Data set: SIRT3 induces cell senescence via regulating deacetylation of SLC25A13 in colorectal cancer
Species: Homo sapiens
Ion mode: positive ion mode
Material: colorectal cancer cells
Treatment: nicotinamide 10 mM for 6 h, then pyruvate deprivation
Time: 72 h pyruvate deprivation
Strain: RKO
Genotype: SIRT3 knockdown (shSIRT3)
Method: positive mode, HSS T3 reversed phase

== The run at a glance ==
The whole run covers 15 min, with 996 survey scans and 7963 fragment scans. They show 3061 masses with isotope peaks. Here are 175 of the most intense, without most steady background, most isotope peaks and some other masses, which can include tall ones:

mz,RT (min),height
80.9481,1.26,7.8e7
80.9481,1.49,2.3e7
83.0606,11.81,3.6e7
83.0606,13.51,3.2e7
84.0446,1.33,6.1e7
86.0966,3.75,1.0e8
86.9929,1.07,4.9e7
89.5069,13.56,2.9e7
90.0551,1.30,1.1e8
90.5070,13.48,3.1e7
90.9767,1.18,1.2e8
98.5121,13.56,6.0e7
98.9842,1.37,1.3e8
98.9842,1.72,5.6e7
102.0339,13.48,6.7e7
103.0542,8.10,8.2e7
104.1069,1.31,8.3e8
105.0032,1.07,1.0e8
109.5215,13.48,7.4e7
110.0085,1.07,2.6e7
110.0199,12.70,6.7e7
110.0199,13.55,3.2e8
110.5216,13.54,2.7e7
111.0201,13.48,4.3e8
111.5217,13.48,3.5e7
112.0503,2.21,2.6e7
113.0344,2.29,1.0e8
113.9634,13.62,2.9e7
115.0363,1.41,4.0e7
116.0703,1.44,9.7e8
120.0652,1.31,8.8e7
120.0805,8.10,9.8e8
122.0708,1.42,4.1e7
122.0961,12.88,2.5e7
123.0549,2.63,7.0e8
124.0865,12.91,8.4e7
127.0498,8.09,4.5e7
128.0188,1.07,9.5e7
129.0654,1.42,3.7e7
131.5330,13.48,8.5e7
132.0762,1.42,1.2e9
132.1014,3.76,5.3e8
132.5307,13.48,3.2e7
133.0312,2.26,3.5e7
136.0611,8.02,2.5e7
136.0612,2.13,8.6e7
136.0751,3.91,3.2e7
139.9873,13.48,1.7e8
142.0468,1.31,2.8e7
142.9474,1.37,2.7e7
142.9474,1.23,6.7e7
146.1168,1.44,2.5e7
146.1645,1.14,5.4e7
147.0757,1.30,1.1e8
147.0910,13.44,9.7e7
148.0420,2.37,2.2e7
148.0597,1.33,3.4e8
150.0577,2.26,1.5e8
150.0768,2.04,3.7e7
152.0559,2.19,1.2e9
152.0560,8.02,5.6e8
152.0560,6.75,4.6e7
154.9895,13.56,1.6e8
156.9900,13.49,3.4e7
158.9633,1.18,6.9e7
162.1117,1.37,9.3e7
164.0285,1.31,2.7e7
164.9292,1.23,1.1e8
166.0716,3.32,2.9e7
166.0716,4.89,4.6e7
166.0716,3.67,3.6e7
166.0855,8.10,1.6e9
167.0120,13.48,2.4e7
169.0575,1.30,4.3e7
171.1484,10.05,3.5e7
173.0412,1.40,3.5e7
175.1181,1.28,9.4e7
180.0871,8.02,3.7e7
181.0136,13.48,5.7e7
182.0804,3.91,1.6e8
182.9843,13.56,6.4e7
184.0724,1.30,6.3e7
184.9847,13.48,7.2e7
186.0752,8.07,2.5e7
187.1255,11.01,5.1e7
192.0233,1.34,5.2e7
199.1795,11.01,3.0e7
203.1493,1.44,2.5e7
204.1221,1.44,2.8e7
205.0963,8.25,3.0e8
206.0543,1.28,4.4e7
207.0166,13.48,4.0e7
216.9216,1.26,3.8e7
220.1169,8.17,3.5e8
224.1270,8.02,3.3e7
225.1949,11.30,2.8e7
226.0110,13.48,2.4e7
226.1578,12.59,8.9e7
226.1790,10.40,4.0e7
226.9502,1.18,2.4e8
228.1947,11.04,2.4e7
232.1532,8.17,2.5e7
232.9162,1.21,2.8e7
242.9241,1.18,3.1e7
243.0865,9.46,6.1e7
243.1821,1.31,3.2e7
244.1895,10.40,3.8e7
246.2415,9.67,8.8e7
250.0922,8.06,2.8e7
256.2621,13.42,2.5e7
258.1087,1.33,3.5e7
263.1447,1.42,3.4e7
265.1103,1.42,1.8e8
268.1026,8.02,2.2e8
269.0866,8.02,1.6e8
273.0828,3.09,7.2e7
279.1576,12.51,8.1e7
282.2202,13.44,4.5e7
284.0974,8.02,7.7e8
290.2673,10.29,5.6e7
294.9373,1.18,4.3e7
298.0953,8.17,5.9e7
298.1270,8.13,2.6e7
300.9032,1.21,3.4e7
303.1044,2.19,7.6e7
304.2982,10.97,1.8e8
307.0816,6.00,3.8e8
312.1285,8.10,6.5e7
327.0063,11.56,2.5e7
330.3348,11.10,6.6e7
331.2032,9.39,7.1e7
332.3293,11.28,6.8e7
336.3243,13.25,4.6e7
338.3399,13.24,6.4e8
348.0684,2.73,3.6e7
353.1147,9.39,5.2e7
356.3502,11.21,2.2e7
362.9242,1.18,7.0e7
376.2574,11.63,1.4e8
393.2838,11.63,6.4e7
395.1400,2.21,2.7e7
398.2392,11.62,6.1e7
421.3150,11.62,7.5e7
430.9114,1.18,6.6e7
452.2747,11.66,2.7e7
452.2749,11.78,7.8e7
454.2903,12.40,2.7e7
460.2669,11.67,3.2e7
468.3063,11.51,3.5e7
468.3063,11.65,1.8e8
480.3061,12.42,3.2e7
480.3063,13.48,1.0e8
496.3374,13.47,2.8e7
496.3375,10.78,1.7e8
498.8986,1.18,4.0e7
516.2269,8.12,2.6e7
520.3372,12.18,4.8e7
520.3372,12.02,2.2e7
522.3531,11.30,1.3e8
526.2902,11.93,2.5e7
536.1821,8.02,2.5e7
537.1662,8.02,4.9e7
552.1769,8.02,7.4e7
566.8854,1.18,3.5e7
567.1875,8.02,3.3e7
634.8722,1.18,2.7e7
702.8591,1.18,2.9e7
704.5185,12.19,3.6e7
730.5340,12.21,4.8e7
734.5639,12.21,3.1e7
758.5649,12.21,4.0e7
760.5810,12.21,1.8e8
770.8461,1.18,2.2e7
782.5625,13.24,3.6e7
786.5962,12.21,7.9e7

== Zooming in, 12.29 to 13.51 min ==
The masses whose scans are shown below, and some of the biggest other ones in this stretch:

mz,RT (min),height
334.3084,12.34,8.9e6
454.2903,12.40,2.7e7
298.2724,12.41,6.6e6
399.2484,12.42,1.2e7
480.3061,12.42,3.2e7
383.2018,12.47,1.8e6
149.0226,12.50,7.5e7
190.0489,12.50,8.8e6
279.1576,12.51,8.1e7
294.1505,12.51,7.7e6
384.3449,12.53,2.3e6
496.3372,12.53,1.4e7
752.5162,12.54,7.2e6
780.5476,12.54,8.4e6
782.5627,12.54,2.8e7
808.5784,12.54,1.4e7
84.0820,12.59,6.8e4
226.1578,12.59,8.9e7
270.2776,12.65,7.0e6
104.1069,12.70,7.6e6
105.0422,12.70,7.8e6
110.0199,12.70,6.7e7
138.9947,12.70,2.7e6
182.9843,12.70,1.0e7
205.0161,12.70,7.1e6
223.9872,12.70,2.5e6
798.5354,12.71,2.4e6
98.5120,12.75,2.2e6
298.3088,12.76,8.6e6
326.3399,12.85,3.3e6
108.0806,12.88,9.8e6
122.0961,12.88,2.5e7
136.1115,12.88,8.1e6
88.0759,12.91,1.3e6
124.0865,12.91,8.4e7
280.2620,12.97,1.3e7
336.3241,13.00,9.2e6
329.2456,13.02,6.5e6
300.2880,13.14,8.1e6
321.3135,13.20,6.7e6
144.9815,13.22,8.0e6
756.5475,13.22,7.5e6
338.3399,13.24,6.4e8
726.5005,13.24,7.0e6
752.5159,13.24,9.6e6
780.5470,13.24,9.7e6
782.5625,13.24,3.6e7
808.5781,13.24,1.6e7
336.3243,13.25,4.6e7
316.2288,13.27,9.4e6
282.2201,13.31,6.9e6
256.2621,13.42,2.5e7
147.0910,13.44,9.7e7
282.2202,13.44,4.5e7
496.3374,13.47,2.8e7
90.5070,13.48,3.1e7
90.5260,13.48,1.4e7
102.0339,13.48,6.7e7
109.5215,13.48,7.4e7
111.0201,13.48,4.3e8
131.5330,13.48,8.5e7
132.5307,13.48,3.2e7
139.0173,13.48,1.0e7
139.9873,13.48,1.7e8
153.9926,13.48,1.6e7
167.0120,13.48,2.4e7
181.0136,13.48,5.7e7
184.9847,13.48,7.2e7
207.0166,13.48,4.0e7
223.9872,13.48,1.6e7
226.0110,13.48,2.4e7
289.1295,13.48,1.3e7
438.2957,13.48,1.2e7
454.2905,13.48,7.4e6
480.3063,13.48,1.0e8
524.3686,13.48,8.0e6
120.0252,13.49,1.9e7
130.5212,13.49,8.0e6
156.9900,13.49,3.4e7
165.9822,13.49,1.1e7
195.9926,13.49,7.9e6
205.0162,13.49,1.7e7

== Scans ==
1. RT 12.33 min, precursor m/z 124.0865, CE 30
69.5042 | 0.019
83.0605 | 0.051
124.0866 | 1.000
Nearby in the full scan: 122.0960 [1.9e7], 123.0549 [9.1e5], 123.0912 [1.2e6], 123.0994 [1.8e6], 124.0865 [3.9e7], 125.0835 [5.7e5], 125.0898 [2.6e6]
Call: Composition C6H10N3+; not identified further. This scan alone may not settle the call. Estimated probability 0.95.
Peak formulas, by exact mass:
83.0605 = C4H7N2+ (C2H3N lost)
124.0866 = C6H10N3+ precursor

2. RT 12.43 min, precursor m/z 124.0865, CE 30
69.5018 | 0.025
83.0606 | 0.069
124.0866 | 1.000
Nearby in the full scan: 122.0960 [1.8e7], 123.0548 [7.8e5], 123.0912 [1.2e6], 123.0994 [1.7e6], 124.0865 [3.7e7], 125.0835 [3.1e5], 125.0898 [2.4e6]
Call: Composition C6H10N3+; not identified further. This scan alone may not settle the call. Estimated probability 0.95.
Peak formulas, by exact mass:
83.0606 = C4H7N2+ (C2H3N lost)
124.0866 = C6H10N3+ precursor

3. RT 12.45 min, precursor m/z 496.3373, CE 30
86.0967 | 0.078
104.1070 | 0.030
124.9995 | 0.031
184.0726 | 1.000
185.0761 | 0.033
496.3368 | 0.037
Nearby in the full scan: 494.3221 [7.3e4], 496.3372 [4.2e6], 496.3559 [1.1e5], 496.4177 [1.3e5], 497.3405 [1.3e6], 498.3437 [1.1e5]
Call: Lipid: LPC 16:0 (C24H50NO7P, [M+H]+).
Peak formulas, by exact mass:
86.0967 = C5H12N+
184.0726 = C5H15NO4P+
496.3368 = C24H51NO7P+ precursor

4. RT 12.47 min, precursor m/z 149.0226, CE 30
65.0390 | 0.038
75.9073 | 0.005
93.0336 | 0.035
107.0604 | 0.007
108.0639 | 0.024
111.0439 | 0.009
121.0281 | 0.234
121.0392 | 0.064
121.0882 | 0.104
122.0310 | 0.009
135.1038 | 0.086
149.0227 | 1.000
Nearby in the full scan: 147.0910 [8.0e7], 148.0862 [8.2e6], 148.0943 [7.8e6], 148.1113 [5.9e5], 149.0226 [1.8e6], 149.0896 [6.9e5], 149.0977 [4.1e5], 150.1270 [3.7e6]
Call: Composition C8H5O3+; not identified further. May be an in-source fragment. Estimated probability 0.99.
Peak formulas, by exact mass:
65.0390 = C5H5+ (C3O3 lost)
93.0336 = C6H5O+ (C2O2 lost)
121.0281 = C7H5O2+ (CO lost)
149.0227 = C8H5O3+ precursor

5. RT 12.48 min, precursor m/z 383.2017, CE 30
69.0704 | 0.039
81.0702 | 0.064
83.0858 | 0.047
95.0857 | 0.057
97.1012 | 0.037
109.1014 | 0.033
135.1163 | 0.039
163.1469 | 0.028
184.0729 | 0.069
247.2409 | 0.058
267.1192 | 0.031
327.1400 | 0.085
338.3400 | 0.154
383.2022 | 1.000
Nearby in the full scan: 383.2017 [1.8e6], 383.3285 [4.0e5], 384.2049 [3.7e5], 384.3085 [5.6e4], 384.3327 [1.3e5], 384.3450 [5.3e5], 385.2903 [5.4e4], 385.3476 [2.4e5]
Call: Precursor loses C4H8 to 327.1400. Fragments with one fitting formula: 135.1163 C10H15+, 109.1014 C8H13+, 97.1012 C7H13+, 95.0857 C7H11+, 83.0858 C6H11+, 81.0702 C6H9+, 69.0704 C5H9+. Formula: undetermined. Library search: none.

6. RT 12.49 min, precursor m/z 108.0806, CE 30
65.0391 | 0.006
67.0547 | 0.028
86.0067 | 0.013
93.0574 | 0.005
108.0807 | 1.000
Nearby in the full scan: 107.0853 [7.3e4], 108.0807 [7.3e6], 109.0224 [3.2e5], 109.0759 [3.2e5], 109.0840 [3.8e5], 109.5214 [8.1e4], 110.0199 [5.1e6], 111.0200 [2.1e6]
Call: Composition C7H10N+; not identified further. Estimated probability 0.98.
Peak formulas, by exact mass:
65.0391 = C5H5+ (C2H5N lost)
67.0547 = C5H7+ (C2H3N lost)
93.0574 = C6H7N+•
108.0807 = C7H10N+ precursor

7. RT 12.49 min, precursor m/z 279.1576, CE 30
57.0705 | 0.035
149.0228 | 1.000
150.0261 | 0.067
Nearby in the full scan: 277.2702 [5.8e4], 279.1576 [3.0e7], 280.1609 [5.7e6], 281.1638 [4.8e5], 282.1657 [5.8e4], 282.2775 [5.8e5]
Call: [M+H]+ of C16H22O4; a weak lead is Dibutyl phthalate, CCCCOC(=O)c1ccccc1C(=O)OCCCC or something close to it. Estimated probability 0.55. Likely class: Benzene and substituted derivatives.
Peak formulas, by exact mass:
149.0228 = C8H5O3+

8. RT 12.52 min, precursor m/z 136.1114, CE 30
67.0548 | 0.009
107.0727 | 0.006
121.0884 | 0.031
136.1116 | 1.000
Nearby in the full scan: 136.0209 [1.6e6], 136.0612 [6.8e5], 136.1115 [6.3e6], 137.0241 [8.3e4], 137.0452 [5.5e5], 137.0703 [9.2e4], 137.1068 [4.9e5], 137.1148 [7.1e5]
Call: Composition C9H14N+; not identified further. Estimated probability 1.00.
Peak formulas, by exact mass:
67.0548 = C5H7+ (C4H7N lost)
107.0727 = C7H9N+•
121.0884 = C8H11N+•
136.1116 = C9H14N+ precursor

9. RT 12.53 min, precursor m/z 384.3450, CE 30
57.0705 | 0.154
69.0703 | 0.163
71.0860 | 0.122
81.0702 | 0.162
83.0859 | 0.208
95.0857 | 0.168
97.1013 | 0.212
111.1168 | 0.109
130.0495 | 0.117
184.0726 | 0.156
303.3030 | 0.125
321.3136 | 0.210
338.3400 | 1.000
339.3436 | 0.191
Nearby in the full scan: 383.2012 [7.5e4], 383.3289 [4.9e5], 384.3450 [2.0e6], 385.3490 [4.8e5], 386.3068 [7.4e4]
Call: Ion C23H46NO3+, likely [M+H]+ of C23H45NO3; structure open. Estimated probability 0.88.
Peak formulas, by exact mass:
57.0705 = C4H9+
69.0703 = C5H9+
71.0860 = C5H11+
81.0702 = C6H9+
83.0859 = C6H11+
95.0857 = C7H11+
97.1013 = C7H13+
111.1168 = C8H15+
130.0495 = C5H8NO3+
321.3136 = C22H41O+ (CH5NO2 lost)
Ranked candidates for C23H45NO3 [M+H]+:
14% 23-amino-23-oxotricosanoic acid, NC(=O)CCCCCCCCCCCCCCCCCCCCCC(=O)O
86% not listed

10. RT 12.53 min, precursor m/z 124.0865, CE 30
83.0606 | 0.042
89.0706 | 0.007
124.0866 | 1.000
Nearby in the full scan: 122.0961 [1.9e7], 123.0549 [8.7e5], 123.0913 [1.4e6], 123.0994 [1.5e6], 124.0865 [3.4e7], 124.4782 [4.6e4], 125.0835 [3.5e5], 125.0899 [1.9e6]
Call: Composition C6H10N3+; not identified further. This scan alone may not settle the call. Estimated probability 0.96.
Peak formulas, by exact mass:
83.0606 = C4H7N2+ (C2H3N lost)
124.0866 = C6H10N3+ precursor

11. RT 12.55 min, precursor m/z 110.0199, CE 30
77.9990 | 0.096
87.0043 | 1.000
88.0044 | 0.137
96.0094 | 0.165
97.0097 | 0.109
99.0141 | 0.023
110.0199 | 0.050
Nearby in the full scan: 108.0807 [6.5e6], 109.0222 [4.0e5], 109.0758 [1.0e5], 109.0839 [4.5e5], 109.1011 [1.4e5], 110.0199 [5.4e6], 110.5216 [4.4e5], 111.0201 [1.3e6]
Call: Reads as inorganic or metal-containing ion. This scan alone may not settle the call. Estimated probability 0.90.

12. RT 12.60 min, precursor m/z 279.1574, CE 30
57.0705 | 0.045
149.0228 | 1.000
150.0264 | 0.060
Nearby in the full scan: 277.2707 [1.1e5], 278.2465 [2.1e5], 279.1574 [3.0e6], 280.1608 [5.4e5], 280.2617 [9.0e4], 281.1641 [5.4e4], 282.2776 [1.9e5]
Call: [M+H]+ of C16H22O4; a weak lead is Dibutyl phthalate, CCCCOC(=O)c1ccccc1C(=O)OCCCC or something close to it. Estimated probability 0.55. Likely class: Benzene and substituted derivatives.
Peak formulas, by exact mass:
57.0705 = C4H9+
149.0228 = C8H5O3+

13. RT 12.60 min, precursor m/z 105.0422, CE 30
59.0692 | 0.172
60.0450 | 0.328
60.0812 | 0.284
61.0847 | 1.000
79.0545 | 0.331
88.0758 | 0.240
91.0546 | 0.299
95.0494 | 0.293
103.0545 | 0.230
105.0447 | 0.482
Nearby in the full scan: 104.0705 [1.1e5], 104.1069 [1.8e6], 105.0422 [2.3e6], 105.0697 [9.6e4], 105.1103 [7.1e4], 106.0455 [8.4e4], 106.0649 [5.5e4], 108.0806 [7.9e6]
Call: Formula: undetermined. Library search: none.

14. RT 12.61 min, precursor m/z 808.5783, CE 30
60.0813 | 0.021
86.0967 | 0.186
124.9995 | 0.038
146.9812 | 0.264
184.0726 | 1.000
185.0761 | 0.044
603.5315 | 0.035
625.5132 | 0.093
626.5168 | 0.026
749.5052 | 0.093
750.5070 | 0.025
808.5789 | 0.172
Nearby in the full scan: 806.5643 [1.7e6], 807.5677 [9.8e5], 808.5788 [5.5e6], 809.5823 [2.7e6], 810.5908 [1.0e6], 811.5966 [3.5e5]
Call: Ion formula probably C44H84NNaO8P+. Estimated probability 0.52.
Peak formulas, by exact mass:
86.0967 = C5H12N+
146.9812 = C2H5NaO4P+
808.5789 = C44H84NNaO8P+ precursor

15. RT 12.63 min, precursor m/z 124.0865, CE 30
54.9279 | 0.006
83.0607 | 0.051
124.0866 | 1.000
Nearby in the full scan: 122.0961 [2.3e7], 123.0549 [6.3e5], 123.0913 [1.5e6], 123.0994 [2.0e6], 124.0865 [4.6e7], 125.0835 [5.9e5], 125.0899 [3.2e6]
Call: Composition C6H10N3+; not identified further. This scan alone may not settle the call. Estimated probability 0.96.
Peak formulas, by exact mass:
83.0607 = C4H7N2+ (C2H3N lost)
124.0866 = C6H10N3+ precursor

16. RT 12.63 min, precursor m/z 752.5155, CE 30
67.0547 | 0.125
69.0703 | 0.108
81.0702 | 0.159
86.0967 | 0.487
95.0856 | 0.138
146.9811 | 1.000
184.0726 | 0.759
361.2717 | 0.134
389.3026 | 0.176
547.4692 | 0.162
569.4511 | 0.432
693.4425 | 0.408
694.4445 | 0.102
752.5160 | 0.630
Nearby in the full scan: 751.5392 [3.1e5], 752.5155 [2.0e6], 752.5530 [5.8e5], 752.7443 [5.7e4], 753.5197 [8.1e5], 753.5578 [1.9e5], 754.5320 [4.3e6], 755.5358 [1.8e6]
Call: Ion C40H76NNaO8P+, likely [M+Na]+ of C40H76NO8P; structure open. Estimated probability 0.81.
Peak formulas, by exact mass:
67.0547 = C5H7+
69.0703 = C5H9+
81.0702 = C6H9+
86.0967 = C5H12N+
95.0856 = C7H11+
146.9811 = C2H5NaO4P+
361.2717 = C21H38NaO3+
389.3026 = C23H42NaO3+
547.4692 = C33H64NaO4+
752.5160 = C40H76NNaO8P+ precursor

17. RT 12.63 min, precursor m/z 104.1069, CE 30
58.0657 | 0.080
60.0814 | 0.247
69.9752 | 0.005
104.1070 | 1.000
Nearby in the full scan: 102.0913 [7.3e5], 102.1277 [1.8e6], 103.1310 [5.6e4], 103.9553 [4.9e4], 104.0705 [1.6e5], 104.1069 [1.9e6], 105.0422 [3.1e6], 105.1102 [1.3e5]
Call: Ion formula probably C5H14NO+. Estimated probability 0.54.
Peak formulas, by exact mass:
58.0657 = C3H8N+ (C2H6O lost)
60.0814 = C3H10N+ (C2H4O lost)
104.1070 = C5H14NO+ precursor

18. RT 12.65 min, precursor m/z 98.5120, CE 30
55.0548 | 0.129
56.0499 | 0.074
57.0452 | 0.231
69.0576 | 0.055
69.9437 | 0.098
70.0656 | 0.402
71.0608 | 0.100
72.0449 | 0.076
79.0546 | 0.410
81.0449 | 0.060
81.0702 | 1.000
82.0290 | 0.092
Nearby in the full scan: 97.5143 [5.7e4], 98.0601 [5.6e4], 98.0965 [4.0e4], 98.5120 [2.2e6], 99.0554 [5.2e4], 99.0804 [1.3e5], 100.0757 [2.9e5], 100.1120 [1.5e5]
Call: Formula: undetermined. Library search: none.

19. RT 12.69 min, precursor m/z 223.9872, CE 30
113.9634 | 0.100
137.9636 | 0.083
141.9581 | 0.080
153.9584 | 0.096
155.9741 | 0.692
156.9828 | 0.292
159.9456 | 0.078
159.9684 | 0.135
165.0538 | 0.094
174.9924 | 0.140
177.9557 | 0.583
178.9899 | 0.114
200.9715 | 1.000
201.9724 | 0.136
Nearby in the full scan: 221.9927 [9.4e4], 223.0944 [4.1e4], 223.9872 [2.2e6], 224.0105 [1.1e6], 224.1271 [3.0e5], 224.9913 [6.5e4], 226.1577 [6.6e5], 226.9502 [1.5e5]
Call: Reads as inorganic or metal-containing ion. Estimated probability 0.80.

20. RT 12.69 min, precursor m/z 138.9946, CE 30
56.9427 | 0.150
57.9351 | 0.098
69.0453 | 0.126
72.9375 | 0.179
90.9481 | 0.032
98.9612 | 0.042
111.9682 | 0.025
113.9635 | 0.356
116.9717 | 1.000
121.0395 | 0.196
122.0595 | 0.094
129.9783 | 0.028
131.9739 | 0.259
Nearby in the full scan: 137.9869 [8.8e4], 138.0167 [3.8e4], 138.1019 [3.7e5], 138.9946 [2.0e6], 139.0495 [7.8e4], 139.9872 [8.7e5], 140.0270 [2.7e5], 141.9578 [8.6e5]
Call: Reads as inorganic or metal-containing ion. Estimated probability 0.80.

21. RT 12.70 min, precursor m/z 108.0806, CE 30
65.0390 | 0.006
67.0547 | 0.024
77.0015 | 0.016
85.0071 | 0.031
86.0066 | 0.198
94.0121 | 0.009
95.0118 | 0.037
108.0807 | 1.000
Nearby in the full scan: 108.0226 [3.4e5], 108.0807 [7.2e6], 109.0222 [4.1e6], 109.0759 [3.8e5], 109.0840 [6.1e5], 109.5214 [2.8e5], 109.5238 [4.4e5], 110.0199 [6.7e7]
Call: Composition C7H10N+; not identified further. This scan alone may not settle the call.

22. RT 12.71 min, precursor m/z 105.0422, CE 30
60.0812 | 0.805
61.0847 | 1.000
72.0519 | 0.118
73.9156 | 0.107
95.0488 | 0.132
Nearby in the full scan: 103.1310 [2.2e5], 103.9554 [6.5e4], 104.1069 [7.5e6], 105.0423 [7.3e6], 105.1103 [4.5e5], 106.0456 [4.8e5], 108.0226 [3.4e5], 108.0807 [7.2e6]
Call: Formula: undetermined. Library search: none.

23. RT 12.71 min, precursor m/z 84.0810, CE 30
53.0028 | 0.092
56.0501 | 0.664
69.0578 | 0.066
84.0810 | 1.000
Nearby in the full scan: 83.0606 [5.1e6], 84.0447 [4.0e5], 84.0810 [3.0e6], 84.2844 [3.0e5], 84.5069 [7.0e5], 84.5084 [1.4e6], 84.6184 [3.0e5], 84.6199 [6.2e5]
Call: Ion formula probably C5H10N+. Estimated probability 0.86. The spectrum may be mixed.
Peak formulas, by exact mass:
56.0501 = C3H6N+ (C2H4 lost)
84.0810 = C5H10N+ precursor

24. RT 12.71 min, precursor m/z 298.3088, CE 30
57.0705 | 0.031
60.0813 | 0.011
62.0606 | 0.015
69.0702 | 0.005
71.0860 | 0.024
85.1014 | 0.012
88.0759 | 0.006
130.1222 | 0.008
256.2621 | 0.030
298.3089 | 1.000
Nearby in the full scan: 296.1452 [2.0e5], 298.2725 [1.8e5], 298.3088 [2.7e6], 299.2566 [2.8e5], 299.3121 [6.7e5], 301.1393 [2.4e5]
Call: Ion C19H40NO+, likely [M+H]+ of C19H39NO; structure open. Estimated probability 0.87.
Peak formulas, by exact mass:
57.0705 = C4H9+
60.0813 = C3H10N+
62.0606 = C2H8NO+
69.0702 = C5H9+
71.0860 = C5H11+
85.1014 = C6H13+
88.0759 = C4H10NO+
130.1222 = C7H16NO+
298.3089 = C19H40NO+ precursor
Ranked candidates for C19H39NO [M+H]+:
7% Hexadecanoic acid propylamide, CCCCCCCCCCCCCCCC(=O)NCCC
3% N-dodecylheptanamide, CCCCCCCCCCCCNC(=O)CCCCCC
90% not listed

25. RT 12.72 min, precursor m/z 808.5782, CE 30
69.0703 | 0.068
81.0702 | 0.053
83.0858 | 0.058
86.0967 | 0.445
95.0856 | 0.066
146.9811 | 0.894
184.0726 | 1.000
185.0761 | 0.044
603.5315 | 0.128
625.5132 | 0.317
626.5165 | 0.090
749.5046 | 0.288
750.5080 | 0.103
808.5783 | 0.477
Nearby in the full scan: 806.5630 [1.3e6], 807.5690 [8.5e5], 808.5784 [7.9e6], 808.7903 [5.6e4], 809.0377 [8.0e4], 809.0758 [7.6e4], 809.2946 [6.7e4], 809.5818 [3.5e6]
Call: Ion formula probably C44H84NNaO8P+. Estimated probability 0.77.
Peak formulas, by exact mass:
69.0703 = C5H9+
81.0702 = C6H9+
83.0858 = C6H11+
86.0967 = C5H12N+
95.0856 = C7H11+
146.9811 = C2H5NaO4P+
603.5315 = C37H72NaO4+
808.5783 = C44H84NNaO8P+ precursor

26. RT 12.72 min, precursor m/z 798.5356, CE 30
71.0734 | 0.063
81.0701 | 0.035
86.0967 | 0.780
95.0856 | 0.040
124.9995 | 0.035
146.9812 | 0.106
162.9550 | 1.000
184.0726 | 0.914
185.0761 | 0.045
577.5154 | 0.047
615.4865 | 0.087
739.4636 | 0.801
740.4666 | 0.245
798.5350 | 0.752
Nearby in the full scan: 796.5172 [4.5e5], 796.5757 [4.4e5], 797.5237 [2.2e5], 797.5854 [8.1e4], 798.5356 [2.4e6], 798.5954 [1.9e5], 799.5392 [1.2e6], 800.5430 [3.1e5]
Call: Precursor loses C3H9N to 739.4636. Fragments with one fitting formula: 86.0967 C5H12N+. Formula: undetermined. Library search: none.

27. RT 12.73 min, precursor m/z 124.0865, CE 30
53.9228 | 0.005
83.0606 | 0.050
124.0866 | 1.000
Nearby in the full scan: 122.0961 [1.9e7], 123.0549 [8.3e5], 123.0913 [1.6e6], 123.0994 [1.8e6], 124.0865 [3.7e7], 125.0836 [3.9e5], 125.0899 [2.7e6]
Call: Composition C6H10N3+; not identified further. This scan alone may not settle the call. Estimated probability 0.96.
Peak formulas, by exact mass:
83.0606 = C4H7N2+ (C2H3N lost)
124.0866 = C6H10N3+ precursor

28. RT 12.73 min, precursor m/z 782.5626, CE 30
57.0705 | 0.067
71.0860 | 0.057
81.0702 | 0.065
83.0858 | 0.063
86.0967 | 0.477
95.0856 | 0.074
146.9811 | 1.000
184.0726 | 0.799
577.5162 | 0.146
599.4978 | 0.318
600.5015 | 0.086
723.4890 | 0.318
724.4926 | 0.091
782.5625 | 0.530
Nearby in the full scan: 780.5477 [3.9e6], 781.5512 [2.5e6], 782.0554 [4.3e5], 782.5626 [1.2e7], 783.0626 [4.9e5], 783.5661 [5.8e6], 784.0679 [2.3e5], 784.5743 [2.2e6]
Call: Ion C42H82NNaO8P+, likely [M+Na]+ of C42H82NO8P; structure open. Estimated probability 0.72. Likely class: Glycerophospholipids.
Peak formulas, by exact mass:
57.0705 = C4H9+
71.0860 = C5H11+
81.0702 = C6H9+
83.0858 = C6H11+
86.0967 = C5H12N+
95.0856 = C7H11+
146.9811 = C2H5NaO4P+
782.5625 = C42H82NNaO8P+ precursor

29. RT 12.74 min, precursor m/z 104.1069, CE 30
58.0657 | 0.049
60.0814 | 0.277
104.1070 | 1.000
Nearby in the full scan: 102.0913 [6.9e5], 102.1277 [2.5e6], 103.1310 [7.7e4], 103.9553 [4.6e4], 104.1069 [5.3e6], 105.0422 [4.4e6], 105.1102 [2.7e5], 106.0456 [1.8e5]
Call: Likely Choline, C[N+](C)(C)CCO (C5H14NO, [M]+). Estimated probability 0.87. Likely class: Organonitrogen compounds. This scan alone may not settle the call.
Peak formulas, by exact mass:
58.0657 = C3H8N+ dimethyliminium
60.0814 = C3H10N+ protonated trimethylamine
104.1070 = C5H14NO+ precursor
Ranked candidates for C5H14NO [M]+:
87% Choline, C[N+](C)(C)CCO
13% not listed

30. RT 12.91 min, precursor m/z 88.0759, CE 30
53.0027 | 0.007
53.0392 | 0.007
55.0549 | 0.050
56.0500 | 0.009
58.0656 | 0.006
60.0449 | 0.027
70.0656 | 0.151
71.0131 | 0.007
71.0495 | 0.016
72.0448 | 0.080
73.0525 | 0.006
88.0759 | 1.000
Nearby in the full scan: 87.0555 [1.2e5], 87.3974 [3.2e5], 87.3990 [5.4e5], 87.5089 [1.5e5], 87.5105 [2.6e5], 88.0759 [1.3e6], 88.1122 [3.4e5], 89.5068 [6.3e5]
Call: Ion C4H10NO+, likely [M+H]+ of C4H9NO; structure open. Estimated probability 0.86. The spectrum may be mixed.
Peak formulas, by exact mass:
53.0392 = C4H5+ (H2O + NH3 lost)
56.0500 = C3H6N+ (CH4O lost)
60.0449 = C2H6NO+ (C2H4 lost)
70.0656 = C4H8N+ (H2O lost)
71.0495 = C4H7O+ (NH3 lost)
72.0448 = C3H6NO+ (CH4 lost)
88.0759 = C4H10NO+ precursor
Ranked candidates for C4H9NO [M+H]+:
32% Dimethylacetamide, CC(=O)N(C)C
13% Isobutyramide, CC(C)C(N)=O
7% Butyramide, CCCC(N)=O
6% 2-methylazetidin-2-ol, CC1(O)CCN1
4% 2-amino-2-methylcyclopropan-1-ol, CC1(N)CC1O
38% not listed

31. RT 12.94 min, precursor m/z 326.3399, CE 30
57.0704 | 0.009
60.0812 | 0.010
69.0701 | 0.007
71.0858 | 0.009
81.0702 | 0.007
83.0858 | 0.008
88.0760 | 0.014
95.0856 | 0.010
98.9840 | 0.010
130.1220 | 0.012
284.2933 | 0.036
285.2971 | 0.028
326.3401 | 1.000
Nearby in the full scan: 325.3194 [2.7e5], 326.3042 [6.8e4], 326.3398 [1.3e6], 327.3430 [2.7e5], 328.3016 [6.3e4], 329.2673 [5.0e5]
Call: Ion C21H44NO+, likely [M+H]+ of C21H43NO; structure open. Estimated probability 0.92. Likely class: Fatty Acyls.
Peak formulas, by exact mass:
57.0704 = C4H9+
60.0812 = C3H10N+
69.0701 = C5H9+
71.0858 = C5H11+
81.0702 = C6H9+
83.0858 = C6H11+
88.0760 = C4H10NO+
95.0856 = C7H11+
130.1220 = C7H16NO+
326.3401 = C21H44NO+ precursor

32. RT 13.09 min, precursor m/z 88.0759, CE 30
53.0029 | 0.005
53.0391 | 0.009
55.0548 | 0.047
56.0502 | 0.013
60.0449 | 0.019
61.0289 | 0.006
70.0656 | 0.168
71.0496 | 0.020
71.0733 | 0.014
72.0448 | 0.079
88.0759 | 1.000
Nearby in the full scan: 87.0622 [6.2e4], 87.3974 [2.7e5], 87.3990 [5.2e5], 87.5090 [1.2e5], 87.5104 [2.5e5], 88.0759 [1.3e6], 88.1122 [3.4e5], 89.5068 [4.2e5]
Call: Ion C4H10NO+, likely [M+H]+ of C4H9NO; structure open. Estimated probability 0.80. The spectrum may be mixed.
Peak formulas, by exact mass:
53.0391 = C4H5+ (H2O + NH3 lost)
56.0502 = C3H6N+ (CH4O lost)
60.0449 = C2H6NO+ (C2H4 lost)
70.0656 = C4H8N+ (H2O lost)
71.0496 = C4H7O+ (NH3 lost)
72.0448 = C3H6NO+ (CH4 lost)
88.0759 = C4H10NO+ precursor

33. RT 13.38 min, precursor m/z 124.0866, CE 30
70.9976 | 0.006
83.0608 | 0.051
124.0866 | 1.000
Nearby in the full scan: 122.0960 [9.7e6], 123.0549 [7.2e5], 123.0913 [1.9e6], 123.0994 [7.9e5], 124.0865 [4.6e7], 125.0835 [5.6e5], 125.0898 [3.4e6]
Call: Composition C6H10N3+; not identified further. This scan alone may not settle the call. Estimated probability 0.92.
Peak formulas, by exact mass:
83.0608 = C4H7N2+ (C2H3N lost)
124.0866 = C6H10N3+ precursor

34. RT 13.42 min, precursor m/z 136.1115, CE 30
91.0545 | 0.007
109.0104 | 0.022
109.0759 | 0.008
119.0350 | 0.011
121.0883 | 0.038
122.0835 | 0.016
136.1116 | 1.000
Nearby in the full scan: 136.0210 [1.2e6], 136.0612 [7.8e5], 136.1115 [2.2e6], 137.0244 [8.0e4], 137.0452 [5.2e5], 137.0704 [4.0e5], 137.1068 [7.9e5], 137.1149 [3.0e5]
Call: Composition C9H14N+; not identified further.

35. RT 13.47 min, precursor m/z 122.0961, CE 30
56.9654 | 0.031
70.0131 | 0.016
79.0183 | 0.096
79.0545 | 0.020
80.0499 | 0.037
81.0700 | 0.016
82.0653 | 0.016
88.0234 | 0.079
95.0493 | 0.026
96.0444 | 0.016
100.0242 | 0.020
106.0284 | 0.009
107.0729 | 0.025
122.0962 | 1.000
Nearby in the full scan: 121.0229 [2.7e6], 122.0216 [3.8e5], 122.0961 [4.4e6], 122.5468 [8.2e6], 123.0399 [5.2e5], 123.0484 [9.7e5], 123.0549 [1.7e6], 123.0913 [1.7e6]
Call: Composition C8H12N+; not identified further. This scan alone may not settle the call. The spectrum may be mixed.

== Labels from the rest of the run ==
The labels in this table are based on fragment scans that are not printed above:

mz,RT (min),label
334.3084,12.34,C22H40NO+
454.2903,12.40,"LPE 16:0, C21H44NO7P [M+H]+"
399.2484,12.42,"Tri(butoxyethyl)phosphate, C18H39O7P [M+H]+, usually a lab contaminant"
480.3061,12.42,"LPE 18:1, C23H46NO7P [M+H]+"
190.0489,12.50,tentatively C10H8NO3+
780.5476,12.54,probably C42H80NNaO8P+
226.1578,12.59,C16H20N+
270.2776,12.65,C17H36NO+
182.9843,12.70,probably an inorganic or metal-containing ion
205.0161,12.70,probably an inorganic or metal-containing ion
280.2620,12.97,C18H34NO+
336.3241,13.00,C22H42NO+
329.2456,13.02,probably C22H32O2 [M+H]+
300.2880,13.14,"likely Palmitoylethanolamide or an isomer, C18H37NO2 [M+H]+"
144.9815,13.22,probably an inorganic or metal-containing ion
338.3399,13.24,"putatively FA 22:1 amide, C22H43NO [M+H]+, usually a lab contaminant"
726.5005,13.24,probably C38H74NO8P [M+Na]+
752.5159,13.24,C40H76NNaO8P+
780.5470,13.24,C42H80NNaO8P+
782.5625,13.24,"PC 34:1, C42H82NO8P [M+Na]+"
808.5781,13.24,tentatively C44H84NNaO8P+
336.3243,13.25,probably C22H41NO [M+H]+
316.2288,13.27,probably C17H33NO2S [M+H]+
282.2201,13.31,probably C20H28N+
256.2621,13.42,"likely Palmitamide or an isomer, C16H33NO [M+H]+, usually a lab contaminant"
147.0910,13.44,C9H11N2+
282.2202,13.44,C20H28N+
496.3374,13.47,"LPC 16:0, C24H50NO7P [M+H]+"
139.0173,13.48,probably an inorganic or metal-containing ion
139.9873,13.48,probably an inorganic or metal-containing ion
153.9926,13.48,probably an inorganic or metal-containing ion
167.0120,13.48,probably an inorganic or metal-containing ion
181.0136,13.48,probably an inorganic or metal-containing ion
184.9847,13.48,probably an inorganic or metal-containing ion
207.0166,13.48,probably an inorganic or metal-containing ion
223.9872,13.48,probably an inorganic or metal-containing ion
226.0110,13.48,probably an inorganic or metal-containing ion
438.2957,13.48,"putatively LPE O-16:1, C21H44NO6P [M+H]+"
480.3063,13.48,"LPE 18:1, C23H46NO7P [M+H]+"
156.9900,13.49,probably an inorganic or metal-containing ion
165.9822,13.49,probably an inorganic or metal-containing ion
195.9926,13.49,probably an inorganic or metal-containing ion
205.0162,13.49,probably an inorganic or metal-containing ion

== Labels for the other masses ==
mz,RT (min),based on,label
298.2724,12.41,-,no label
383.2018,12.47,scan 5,no label
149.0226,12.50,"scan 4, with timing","C8H5O3+, probably an in-source fragment of the molecule that gives 279.1576 (tentatively Dibutyl phthalate or an isomer), usually a lab contaminant"
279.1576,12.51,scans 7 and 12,"tentatively Dibutyl phthalate or an isomer, C16H22O4 [M+H]+, usually a lab contaminant"
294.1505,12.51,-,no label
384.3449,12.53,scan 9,probably C23H45NO3 [M+H]+
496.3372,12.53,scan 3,"LPC 16:0, C24H50NO7P [M+H]+"
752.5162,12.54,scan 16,probably C40H76NO8P [M+Na]+
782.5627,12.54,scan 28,probably C42H82NO8P [M+Na]+
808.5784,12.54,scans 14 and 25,tentatively C44H84NNaO8P+
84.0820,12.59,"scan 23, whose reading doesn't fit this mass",no label
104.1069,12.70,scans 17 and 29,"likely Choline, C5H14NO [M]+"
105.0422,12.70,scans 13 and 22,no label
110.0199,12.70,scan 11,probably an inorganic or metal-containing ion
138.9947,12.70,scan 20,probably an inorganic or metal-containing ion
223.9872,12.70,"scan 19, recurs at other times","probably an inorganic or metal-containing ion (perhaps background, or a peak's tail)"
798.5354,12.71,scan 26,no label
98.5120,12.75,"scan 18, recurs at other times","no label (perhaps background, or a peak's tail)"
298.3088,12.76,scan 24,probably C19H39NO [M+H]+
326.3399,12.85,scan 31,probably C21H43NO [M+H]+
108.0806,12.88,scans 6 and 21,C7H10N+
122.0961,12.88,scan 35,probably C8H12N+ (the spectrum may be mixed)
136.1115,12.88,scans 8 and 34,C9H14N+
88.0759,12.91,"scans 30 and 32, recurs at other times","probably C4H9NO [M+H]+ (the spectrum may be mixed) (perhaps background, or a peak's tail)"
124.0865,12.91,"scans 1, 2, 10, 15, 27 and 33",probably C6H10N3+
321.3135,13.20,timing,"probably [M+H-NH3]+ of the molecule that gives 338.3399 (putatively FA 22:1 amide), usually a lab contaminant"
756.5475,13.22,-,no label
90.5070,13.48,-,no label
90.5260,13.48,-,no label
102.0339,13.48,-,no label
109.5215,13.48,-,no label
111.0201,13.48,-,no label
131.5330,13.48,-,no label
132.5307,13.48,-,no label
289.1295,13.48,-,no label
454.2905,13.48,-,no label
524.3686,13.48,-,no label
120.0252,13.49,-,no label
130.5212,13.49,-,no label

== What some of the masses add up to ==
- At 12.51 min, 2 masses probably come from one molecule, tentatively Dibutyl phthalate or an isomer (C16H22O4), usually a lab contaminant: 279.1576 [M+H]+ and 149.0226 fragment.
- At 13.24 min, 2 masses probably come from one molecule, putatively FA 22:1 amide (C22H43NO), usually a lab contaminant: 338.3399 [M+H]+ and 321.3135 [M+H-NH3]+.